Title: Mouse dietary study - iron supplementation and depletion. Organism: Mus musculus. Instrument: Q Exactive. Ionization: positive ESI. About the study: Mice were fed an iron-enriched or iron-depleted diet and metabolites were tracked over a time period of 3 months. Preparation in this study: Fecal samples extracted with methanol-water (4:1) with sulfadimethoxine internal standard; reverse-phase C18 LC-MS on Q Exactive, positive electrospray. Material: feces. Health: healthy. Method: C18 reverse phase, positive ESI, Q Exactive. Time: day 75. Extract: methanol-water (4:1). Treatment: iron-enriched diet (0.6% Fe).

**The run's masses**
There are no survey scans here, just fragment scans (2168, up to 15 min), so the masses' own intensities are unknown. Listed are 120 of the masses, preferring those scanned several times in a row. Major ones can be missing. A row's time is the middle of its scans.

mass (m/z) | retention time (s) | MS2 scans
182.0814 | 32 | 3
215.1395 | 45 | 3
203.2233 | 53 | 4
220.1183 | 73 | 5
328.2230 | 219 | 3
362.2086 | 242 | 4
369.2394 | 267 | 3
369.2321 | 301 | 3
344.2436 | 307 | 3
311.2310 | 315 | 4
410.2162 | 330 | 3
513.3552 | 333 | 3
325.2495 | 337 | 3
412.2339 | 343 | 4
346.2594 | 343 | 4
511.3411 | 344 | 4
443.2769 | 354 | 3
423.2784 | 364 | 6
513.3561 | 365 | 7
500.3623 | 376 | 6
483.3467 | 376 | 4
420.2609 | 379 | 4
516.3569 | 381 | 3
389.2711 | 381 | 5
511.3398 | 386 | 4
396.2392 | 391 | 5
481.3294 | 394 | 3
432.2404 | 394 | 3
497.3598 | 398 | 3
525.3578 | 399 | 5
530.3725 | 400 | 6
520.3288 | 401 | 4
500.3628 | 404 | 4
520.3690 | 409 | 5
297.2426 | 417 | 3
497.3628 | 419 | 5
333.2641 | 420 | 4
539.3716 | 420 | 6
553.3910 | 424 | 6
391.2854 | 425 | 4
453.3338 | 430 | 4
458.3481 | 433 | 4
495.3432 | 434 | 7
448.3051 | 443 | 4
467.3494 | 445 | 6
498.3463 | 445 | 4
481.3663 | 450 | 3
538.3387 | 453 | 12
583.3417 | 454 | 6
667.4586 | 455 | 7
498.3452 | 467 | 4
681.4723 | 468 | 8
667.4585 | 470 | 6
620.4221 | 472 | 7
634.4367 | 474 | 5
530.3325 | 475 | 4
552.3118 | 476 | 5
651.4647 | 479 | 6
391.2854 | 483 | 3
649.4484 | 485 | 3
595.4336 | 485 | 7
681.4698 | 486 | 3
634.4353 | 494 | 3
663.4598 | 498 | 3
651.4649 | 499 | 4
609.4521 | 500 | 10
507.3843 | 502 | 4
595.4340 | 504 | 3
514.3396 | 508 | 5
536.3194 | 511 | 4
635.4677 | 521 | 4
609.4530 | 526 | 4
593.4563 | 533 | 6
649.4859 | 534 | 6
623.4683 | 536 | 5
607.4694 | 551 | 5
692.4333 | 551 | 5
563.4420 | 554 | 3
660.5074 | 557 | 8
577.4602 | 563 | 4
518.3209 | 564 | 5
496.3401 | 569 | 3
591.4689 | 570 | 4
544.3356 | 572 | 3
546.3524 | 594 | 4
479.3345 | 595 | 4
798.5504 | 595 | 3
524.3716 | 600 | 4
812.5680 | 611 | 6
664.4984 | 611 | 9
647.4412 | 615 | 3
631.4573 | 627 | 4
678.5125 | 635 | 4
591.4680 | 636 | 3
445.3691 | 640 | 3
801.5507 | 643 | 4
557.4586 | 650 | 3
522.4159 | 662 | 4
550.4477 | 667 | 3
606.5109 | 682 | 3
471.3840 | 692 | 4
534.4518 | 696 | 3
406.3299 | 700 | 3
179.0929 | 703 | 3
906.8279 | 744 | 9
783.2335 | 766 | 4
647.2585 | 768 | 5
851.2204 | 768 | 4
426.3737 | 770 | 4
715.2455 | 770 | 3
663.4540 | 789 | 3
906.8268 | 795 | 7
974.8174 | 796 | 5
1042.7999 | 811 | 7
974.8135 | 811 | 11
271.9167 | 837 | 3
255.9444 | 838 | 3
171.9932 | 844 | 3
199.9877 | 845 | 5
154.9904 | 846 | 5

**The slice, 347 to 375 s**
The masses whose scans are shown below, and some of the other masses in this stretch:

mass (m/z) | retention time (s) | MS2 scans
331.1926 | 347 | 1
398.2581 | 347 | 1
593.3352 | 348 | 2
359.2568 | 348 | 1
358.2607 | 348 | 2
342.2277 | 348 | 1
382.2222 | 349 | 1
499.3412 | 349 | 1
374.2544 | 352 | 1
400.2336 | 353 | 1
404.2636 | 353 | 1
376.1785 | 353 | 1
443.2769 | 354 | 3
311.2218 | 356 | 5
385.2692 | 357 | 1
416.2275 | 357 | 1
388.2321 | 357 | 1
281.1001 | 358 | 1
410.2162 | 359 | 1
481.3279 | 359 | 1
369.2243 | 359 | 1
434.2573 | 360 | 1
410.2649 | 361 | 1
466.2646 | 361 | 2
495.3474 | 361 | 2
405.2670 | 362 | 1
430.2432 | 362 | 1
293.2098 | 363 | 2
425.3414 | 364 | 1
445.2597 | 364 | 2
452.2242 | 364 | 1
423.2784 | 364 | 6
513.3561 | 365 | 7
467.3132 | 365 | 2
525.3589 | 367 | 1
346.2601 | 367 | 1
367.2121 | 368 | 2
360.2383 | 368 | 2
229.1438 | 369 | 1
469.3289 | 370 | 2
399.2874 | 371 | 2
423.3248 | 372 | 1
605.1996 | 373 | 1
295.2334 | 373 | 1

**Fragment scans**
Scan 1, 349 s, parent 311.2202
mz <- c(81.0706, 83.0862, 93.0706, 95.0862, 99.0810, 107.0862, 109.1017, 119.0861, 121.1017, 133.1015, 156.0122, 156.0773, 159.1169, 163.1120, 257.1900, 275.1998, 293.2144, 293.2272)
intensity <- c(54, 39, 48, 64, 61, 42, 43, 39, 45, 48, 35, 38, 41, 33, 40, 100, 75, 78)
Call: Composition C18H31O4+; not identified further. Confidence 1.00. Likely class: Fatty Acyls.
Assigned peaks: 81.0706: C6H9+; 83.0862: C6H11+; 93.0706: C7H9+; 95.0862: C7H11+; 99.0810: C6H11O+; 107.0862: C8H11+; 109.1017: C8H13+; 119.0861: C9H11+; 121.1017: C9H13+; 133.1015: C10H13+; 159.1169: C12H15+; 163.1120: C11H15O+; 257.1900: C18H25O+ (loss of 3 H2O)

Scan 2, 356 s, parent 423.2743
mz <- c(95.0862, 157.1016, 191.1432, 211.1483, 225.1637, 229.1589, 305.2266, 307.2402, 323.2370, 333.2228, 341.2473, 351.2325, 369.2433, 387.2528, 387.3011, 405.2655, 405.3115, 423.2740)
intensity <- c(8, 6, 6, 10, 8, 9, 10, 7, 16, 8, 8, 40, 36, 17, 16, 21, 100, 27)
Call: C24H39O6+; most likely C24H38O6 as [M+H]+. No structure assigned. Confidence 0.88.
Structure candidates for C24H38O6 [M+H]+, most likely first: CC(CCC(=O)O)C1CCC2C3C(O)CC4CC(O)CCC4(C)C3C(=O)C(O)C12C, p=23%; CC(CCC(=O)O)C1CCC2C3C(=O)C(O)C4CC(O)CCC4(C)C3CC(O)C12C, p=14%; CC(CCC(=O)O)C1CCC2C3C(O)CC4CC(O)CCC4(C)C3(O)CC(=O)C12C, p=4%; other, p=59%
Assigned peaks: 95.0862: C7H11+; 157.1016: C12H13+; 191.1432: C13H19O+; 211.1483: C16H19+; 225.1637: C17H21+; 229.1589: C16H21O+; 305.2266: C23H29+; 323.2370: C23H31O+; 333.2228: C24H29O+; 341.2473: C23H33O2+; 351.2325: C24H31O2+; 369.2433: C24H33O3+ (loss of 3 H2O); 387.2528: C24H35O4+ (loss of 2 H2O); 405.2655: C24H37O5+ (loss of H2O); 423.2740: C24H39O6+ (precursor)

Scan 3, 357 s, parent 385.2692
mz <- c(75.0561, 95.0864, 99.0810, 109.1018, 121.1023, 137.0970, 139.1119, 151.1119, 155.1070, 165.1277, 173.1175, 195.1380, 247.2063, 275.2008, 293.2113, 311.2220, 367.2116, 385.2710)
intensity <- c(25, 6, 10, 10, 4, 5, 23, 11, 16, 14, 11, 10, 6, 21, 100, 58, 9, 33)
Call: Best ion formula, uncertain: C20H37N2O5+. Another ion of the same compound would help confirm this. Confidence 0.62.
Assigned peaks: 75.0561: C2H7N2O+; 95.0864: C7H11+; 99.0810: C6H11O+; 109.1018: C8H13+; 121.1023: C9H13+; 137.0970: C9H13O+; 139.1119: C9H15O+; 151.1119: C10H15O+; 155.1070: C9H15O2+; 165.1277: C11H17O+; 173.1175: C9H17O3+; 195.1380: C12H19O2+; 247.2063: C17H27O+; 275.2008: C18H27O2+; 293.2113: C18H29O3+ (loss of C2H8N2O2); 311.2220: C18H31O4+ (loss of C2H6N2O); 385.2710: C20H37N2O5+ (precursor)

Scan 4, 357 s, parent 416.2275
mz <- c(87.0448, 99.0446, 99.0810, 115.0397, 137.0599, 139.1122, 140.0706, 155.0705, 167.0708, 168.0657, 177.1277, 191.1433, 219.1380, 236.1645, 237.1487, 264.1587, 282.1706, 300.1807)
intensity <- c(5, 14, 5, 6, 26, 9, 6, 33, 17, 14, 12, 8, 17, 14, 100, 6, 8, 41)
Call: Best ion formula, uncertain: C20H34NO8+. Confidence 0.69.
Assigned peaks: 87.0448: C4H7O2+; 99.0446: C5H7O2+; 99.0810: C6H11O+; 115.0397: C5H7O3+; 137.0599: C8H9O2+; 139.1122: C9H15O+; 140.0706: C7H10NO2+; 155.0705: C8H11O3+; 167.0708: C9H11O3+; 168.0657: C8H10NO3+; 177.1277: C12H17O+; 191.1433: C13H19O+; 219.1380: C14H19O2+; 236.1645: C14H22NO2+; 237.1487: C14H21O3+; 282.1706: C15H24NO4+; 300.1807: C15H26NO5+

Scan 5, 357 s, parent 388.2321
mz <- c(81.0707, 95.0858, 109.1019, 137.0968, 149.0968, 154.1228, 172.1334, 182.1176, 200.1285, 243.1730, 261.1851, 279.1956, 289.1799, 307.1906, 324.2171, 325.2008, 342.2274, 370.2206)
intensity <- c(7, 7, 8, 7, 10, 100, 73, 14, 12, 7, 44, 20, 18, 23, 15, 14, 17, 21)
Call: C19H34NO7+; most likely C19H33NO7 as [M+H]+. No structure assigned. Confidence 0.78.
Assigned peaks: 81.0707: C6H9+; 95.0858: C7H11+; 109.1019: C8H13+; 137.0968: C9H13O+; 149.0968: C10H13O+; 154.1228: C9H16NO+; 172.1334: C9H18NO2+; 182.1176: C10H16NO2+; 200.1285: C10H18NO3+; 261.1851: C17H25O2+; 279.1956: C17H27O3+; 289.1799: C18H25O3+; 307.1906: C18H27O4+; 324.2171: C18H30NO4+ (loss of CH2O2 + H2O); 325.2008: C18H29O5+ (loss of CH5NO2); 342.2274: C18H32NO5+ (loss of CH2O2)

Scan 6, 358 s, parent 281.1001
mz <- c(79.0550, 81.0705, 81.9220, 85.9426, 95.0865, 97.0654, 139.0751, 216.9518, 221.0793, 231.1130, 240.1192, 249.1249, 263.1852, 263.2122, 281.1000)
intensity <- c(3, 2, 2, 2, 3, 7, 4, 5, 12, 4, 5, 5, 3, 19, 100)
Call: C12H18NaO6+; most likely C12H18O6 as [M+Na]+. No structure assigned.

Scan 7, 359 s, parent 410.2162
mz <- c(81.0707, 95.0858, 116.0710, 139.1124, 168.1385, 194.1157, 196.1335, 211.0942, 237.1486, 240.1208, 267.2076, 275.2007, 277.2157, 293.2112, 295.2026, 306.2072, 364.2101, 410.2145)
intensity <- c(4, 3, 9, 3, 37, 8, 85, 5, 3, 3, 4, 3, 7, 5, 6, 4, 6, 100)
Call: C19H33NNaO7+; most likely C19H33NO7 as [M+Na]+. No structure assigned. Another ion of the same compound would help confirm this. Confidence 0.70.
Assigned peaks: 81.0707: C6H9+; 116.0710: C5H10NO2+; 168.1385: C10H18NO+; 194.1157: C9H17NNaO2+; 196.1335: C11H18NO2+; 211.0942: C9H16NaO4+; 277.2157: C16H30NaO2+; 306.2072: C18H28NO3+; 364.2101: C18H31NNaO5+ (loss of CH2O2); 410.2145: C19H33NNaO7+ (precursor)

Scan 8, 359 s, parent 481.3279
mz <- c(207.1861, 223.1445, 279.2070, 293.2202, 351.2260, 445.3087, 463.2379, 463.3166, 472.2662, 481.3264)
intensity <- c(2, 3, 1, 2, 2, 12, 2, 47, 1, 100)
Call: Best ion formula, uncertain: C26H45N2O6+. Another ion of the same compound would help confirm this. Confidence 0.64.
Assigned peaks: 223.1445: C12H19N2O2+; 445.3087: C26H41N2O4+ (loss of 2 H2O); 463.3166: C26H43N2O5+ (loss of H2O); 481.3264: C26H45N2O6+ (precursor)

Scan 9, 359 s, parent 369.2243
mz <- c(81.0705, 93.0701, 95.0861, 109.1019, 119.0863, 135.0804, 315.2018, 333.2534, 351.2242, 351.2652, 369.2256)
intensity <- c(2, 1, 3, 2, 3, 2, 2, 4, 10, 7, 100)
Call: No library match. No confident formula. Low-mass fragments fit 119.0863 C9H11+, 109.1019 C8H13+, 95.0861 C7H11+, 93.0701 C7H9+, 81.0705 C6H9+.

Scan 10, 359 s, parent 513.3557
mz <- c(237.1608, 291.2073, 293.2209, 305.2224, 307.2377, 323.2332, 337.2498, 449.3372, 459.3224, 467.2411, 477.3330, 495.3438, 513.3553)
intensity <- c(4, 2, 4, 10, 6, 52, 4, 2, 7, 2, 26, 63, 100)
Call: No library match. Formula candidates: C27H49N2O7+, score 0.25.

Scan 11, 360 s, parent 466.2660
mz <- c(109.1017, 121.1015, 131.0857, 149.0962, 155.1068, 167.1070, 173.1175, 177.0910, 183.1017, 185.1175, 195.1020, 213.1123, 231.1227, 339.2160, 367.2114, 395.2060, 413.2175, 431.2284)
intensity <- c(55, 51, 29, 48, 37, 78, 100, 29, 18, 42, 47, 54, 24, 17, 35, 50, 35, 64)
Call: C21H40NO10+; most likely C21H36O10 as [M+NH4]+. No structure assigned. Confidence 0.77.
Assigned peaks: 109.1017: C8H13+; 121.1015: C9H13+; 131.0857: C10H11+; 149.0962: C10H13O+; 155.1068: C9H15O2+; 167.1070: C10H15O2+; 173.1175: C9H17O3+; 177.0910: C11H13O2+; 183.1017: C10H15O3+; 185.1175: C10H17O3+; 195.1020: C11H15O3+; 213.1123: C11H17O4+; 231.1227: C11H19O5+; 367.2114: C20H31O6+; 413.2175: C21H33O8+ (loss of 2 H2O + NH3); 431.2284: C21H35O9+ (loss of H2O + NH3)

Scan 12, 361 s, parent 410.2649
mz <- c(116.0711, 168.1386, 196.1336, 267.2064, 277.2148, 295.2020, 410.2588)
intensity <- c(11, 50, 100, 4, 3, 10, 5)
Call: C21H36N3O5+; most likely C21H35N3O5 as [M+H]+. No structure assigned. Confidence 0.98.
Assigned peaks: 116.0711: C5H10NO2+; 168.1386: C10H18NO+; 196.1336: C11H18NO2+; 295.2020: C16H27N2O3+

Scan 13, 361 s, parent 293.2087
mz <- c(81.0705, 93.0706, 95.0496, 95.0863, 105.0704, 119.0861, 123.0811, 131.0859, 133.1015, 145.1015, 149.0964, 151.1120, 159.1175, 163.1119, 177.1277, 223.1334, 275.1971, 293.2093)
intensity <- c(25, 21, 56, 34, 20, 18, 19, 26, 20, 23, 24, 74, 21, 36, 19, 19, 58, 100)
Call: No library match. Formula candidates: C13H29N2O5+, score 0.44. Low-mass fragments fit 95.0863 C7H11+, 93.0706 C7H9+, 81.0705 C6H9+.

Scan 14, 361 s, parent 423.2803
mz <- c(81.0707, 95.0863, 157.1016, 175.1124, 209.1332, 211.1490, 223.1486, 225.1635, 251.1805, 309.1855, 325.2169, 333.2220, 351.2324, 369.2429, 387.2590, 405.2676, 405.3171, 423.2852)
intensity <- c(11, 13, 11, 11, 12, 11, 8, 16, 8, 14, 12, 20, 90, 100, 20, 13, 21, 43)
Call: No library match. No confident formula. Mass differences fit 2 H2O to 387.2590. Low-mass fragments fit 157.1016 C12H13+, 95.0863 C7H11+, 81.0707 C6H9+.

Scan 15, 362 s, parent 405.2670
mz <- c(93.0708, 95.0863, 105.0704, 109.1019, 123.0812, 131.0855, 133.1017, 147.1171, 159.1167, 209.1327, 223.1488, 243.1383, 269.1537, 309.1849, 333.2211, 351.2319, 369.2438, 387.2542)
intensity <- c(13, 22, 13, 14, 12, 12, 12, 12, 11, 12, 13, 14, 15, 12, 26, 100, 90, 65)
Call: Elutes with scan 2, and the two masses fit one molecule, C24H38O6, as [M+H]+ there and [M+H-H2O]+ here. Going by this scan only: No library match. No confident formula. Low-mass fragments fit 159.1167 C12H15+, 147.1171 C11H15+, 133.1017 C10H13+, 131.0855 C10H11+, 123.0812 C8H11O+, 109.1019 C8H13+, 105.0704 C8H9+, 95.0863 C7H11+, 93.0708 C7H9+.

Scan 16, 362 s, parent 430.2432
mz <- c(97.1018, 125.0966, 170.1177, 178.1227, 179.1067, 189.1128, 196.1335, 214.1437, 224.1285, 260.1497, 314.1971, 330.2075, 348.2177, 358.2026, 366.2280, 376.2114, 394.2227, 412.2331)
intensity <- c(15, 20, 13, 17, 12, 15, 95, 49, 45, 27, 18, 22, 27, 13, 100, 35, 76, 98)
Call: C21H36NO8+; most likely C21H35NO8 as [M+H]+. No structure assigned. Confidence 0.82.
Assigned peaks: 97.1018: C7H13+; 125.0966: C8H13O+; 170.1177: C9H16NO2+; 178.1227: C11H16NO+; 179.1067: C11H15O2+; 189.1128: C9H17O4+; 196.1335: C11H18NO2+; 214.1437: C11H20NO3+; 224.1285: C12H18NO3+; 260.1497: C12H22NO5+; 314.1971: C16H28NO5+; 330.2075: C20H28NO3+; 348.2177: C20H30NO4+; 358.2026: C21H28NO4+; 366.2280: C20H32NO5+ (loss of CH2O2 + H2O); 394.2227: C21H32NO6+ (loss of 2 H2O); 412.2331: C21H34NO7+ (loss of H2O)

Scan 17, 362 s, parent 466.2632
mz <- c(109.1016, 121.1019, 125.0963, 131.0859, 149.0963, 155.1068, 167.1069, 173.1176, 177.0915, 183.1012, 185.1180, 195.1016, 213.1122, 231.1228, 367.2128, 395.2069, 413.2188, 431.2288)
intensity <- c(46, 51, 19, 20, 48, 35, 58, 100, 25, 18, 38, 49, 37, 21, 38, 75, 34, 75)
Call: C21H40NO10+; most likely C21H36O10 as [M+NH4]+. No structure assigned. Confidence 0.76.
Assigned peaks: 109.1016: C8H13+; 121.1019: C9H13+; 125.0963: C8H13O+; 131.0859: C10H11+; 149.0963: C10H13O+; 155.1068: C9H15O2+; 167.1069: C10H15O2+; 173.1176: C9H17O3+; 177.0915: C11H13O2+; 185.1180: C10H17O3+; 195.1016: C11H15O3+; 213.1122: C11H17O4+; 231.1228: C11H19O5+; 367.2128: C20H31O6+; 395.2069: C21H31O7+; 413.2188: C21H33O8+ (loss of 2 H2O + NH3); 431.2288: C21H35O9+ (loss of H2O + NH3)

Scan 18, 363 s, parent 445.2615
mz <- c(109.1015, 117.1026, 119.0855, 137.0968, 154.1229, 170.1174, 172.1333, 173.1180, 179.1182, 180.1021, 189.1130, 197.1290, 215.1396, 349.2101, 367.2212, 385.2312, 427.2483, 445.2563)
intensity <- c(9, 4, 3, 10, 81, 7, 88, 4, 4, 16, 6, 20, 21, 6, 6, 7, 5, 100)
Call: Elutes with scan 2, and the two masses fit one molecule, C24H38O6, as [M+H]+ there and [M+Na]+ here. From this scan alone: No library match. No confident formula. Low-mass fragments fit 137.0968 C9H13O+, 109.1015 C8H13+.

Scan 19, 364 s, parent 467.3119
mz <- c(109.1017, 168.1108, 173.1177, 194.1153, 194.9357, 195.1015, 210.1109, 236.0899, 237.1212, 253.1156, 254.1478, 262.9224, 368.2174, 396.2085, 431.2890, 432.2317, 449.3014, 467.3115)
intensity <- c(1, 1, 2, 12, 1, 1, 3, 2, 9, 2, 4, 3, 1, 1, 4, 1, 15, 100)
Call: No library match. Formula candidates: C25H43N2O6+, score 0.73. Top candidate: [M+H]+ of C25H42N2O6. Under C25H43N2O6+: assigned ions: 449.3014 C25H41N2O5+, 195.1015 C11H15O3+, 173.1177 C9H17O3+, 109.1017 C8H13+. Mass differences fit H2O to 449.3014.

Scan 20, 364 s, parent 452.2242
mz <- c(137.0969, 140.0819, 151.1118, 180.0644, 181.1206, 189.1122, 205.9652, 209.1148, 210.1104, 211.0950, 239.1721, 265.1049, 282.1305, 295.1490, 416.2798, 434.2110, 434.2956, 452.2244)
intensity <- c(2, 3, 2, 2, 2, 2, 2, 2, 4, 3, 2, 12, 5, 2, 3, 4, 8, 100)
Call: Elutes with scan 16, and the two masses fit one molecule, C21H35NO8, as [M+H]+ there and [M+Na]+ here. Going by this scan only: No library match. No confident formula. Low-mass fragments fit 140.0819 C6H10N3O+, 137.0969 C9H13O+.

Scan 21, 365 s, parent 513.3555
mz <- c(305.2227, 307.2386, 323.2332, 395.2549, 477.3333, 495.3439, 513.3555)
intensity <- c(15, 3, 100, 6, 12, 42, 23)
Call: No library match. Formula candidates: C27H49N2O7+, score 0.29.

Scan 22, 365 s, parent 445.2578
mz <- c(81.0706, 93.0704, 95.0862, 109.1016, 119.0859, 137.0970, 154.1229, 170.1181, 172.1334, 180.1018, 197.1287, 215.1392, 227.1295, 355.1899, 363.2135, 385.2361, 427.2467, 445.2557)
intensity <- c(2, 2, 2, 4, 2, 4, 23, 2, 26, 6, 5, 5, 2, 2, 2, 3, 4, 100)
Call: Elutes with scan 2, and together they fit one molecule, C24H38O6, as [M+H]+ there and [M+Na]+ here. From this scan alone: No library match. No confident formula. Low-mass fragments fit 137.0970 C9H13O+, 119.0859 C9H11+, 109.1016 C8H13+, 95.0862 C7H11+, 93.0704 C7H9+, 81.0706 C6H9+.

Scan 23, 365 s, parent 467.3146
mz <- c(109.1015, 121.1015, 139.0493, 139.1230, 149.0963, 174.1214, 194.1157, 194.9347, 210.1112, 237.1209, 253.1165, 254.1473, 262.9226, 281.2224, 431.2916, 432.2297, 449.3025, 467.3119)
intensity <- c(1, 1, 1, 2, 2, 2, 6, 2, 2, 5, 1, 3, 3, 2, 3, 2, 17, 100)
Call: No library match. No confident formula. Low-mass fragments fit 139.1230 C8H15N2+, 121.1015 C9H13+, 109.1015 C8H13+.

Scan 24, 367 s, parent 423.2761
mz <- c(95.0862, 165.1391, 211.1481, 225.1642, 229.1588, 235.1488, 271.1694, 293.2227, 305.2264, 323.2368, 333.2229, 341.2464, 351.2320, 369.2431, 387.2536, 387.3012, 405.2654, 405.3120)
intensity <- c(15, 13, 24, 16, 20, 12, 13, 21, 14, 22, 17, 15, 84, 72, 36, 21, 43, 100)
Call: C24H39O6+; most likely C24H38O6 as [M+H]+. No structure assigned. Confidence 0.90.
Structure candidates for C24H38O6 [M+H]+, most likely first: CC(CCC(=O)O)C1CCC2C3C(O)CC4CC(O)CCC4(C)C3C(=O)C(O)C12C, p=23%; CC(CCC(=O)O)C1CCC2C3C(=O)C(O)C4CC(O)CCC4(C)C3CC(O)C12C, p=14%; CC(CCC(=O)O)C1CCC2C3C(O)CC4CC(O)CCC4(C)C3(O)CC(=O)C12C, p=4%; other, p=59%
Assigned peaks: 95.0862: C7H11+; 211.1481: C16H19+; 225.1642: C17H21+; 229.1588: C16H21O+; 305.2264: C23H29+; 323.2368: C23H31O+; 333.2229: C24H29O+; 351.2320: C24H31O2+; 369.2431: C24H33O3+ (loss of 3 H2O); 387.2536: C24H35O4+ (loss of 2 H2O); 405.2654: C24H37O5+ (loss of H2O)

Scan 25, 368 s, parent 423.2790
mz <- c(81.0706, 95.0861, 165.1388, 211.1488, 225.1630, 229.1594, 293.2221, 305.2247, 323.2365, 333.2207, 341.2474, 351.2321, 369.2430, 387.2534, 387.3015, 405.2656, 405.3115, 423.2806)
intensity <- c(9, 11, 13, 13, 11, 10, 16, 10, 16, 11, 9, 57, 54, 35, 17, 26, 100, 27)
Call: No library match. No confident formula. Low-mass fragments fit 165.1388 C10H17N2+, 95.0861 C7H11+, 81.0706 C6H9+.

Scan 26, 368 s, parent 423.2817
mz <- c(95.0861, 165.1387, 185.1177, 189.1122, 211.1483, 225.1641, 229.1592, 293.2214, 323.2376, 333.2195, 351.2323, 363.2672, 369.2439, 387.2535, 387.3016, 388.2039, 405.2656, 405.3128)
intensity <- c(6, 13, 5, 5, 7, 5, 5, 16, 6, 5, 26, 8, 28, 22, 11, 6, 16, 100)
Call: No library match. No confident formula. Low-mass fragments fit 165.1387 C10H17N2+, 95.0861 C7H11+.

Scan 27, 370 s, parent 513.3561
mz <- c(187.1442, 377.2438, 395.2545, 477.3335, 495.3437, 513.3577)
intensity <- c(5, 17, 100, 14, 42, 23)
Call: Best ion formula, uncertain: C27H49N2O7+. Confidence 0.66.
Assigned peaks: 187.1442: C9H19N2O2+; 395.2545: C21H35N2O5+; 477.3335: C27H45N2O5+ (loss of 2 H2O); 495.3437: C27H47N2O6+ (loss of H2O); 513.3577: C27H49N2O7+ (precursor)

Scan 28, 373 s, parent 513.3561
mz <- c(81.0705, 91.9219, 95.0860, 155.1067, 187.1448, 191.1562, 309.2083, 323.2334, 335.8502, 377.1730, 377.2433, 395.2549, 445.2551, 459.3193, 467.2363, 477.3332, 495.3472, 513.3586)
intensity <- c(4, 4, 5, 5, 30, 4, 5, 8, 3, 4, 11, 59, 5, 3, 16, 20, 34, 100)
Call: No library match. Formula candidates: C27H49N2O7+, score 0.18. Mass differences fit H2O to 495.3472. Low-mass fragments fit 95.0860 C7H11+, 81.0705 C6H9+.

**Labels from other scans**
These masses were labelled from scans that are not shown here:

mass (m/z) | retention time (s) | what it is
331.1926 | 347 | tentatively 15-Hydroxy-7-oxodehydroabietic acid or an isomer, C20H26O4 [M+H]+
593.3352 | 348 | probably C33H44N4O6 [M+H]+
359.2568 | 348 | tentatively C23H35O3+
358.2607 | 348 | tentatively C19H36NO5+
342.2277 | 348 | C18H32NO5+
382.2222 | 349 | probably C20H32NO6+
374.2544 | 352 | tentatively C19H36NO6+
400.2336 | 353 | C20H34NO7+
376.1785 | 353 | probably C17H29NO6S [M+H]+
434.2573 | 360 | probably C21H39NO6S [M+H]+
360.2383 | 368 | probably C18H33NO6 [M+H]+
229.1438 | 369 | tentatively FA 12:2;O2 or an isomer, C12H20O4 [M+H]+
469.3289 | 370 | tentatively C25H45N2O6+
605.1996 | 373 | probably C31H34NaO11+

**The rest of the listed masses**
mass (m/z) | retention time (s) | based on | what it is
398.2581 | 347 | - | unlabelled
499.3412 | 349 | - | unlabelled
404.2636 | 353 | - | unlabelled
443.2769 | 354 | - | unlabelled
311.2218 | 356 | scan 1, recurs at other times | C18H31O4+ (perhaps background, or a peak's tail)
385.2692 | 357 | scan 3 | tentatively C20H37N2O5+
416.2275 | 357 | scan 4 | tentatively C20H34NO8+
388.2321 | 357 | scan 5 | probably C19H33NO7 [M+H]+
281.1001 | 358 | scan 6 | probably C12H18O6 [M+Na]+
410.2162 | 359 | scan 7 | probably C19H33NO7 [M+Na]+
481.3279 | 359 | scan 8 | tentatively C26H45N2O6+
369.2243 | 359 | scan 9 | unlabelled
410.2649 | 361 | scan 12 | probably C21H35N3O5 [M+H]+
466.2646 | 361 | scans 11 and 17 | probably C21H36O10 [M+NH4]+
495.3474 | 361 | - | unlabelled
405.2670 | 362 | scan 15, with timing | probably [M+H-H2O]+ of the molecule that gives 423.2784 (C24H38O6)
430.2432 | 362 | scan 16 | probably C21H35NO8 [M+H]+
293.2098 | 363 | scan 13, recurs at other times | unlabelled (perhaps background, or a peak's tail)
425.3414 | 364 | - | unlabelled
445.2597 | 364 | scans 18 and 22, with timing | probably [M+Na]+ of the molecule that gives 423.2784 (C24H38O6)
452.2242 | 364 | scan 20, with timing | probably [M+Na]+ of the molecule that gives 430.2432 (C21H35NO8)
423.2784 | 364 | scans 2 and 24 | probably C24H38O6 [M+H]+
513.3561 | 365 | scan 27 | tentatively C27H49N2O7+
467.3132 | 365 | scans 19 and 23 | unlabelled
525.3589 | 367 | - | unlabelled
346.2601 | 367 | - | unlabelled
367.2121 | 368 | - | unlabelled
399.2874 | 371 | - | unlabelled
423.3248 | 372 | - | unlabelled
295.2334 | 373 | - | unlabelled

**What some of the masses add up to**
- At 362 s, 2 masses probably come from one molecule, C21H35NO8: 430.2432 [M+H]+ and 452.2242 [M+Na]+.
- At 364 s, 3 masses probably come from one molecule, C24H38O6: 423.2784 [M+H]+, 445.2597 [M+Na]+ and 405.2670 [M+H-H2O]+.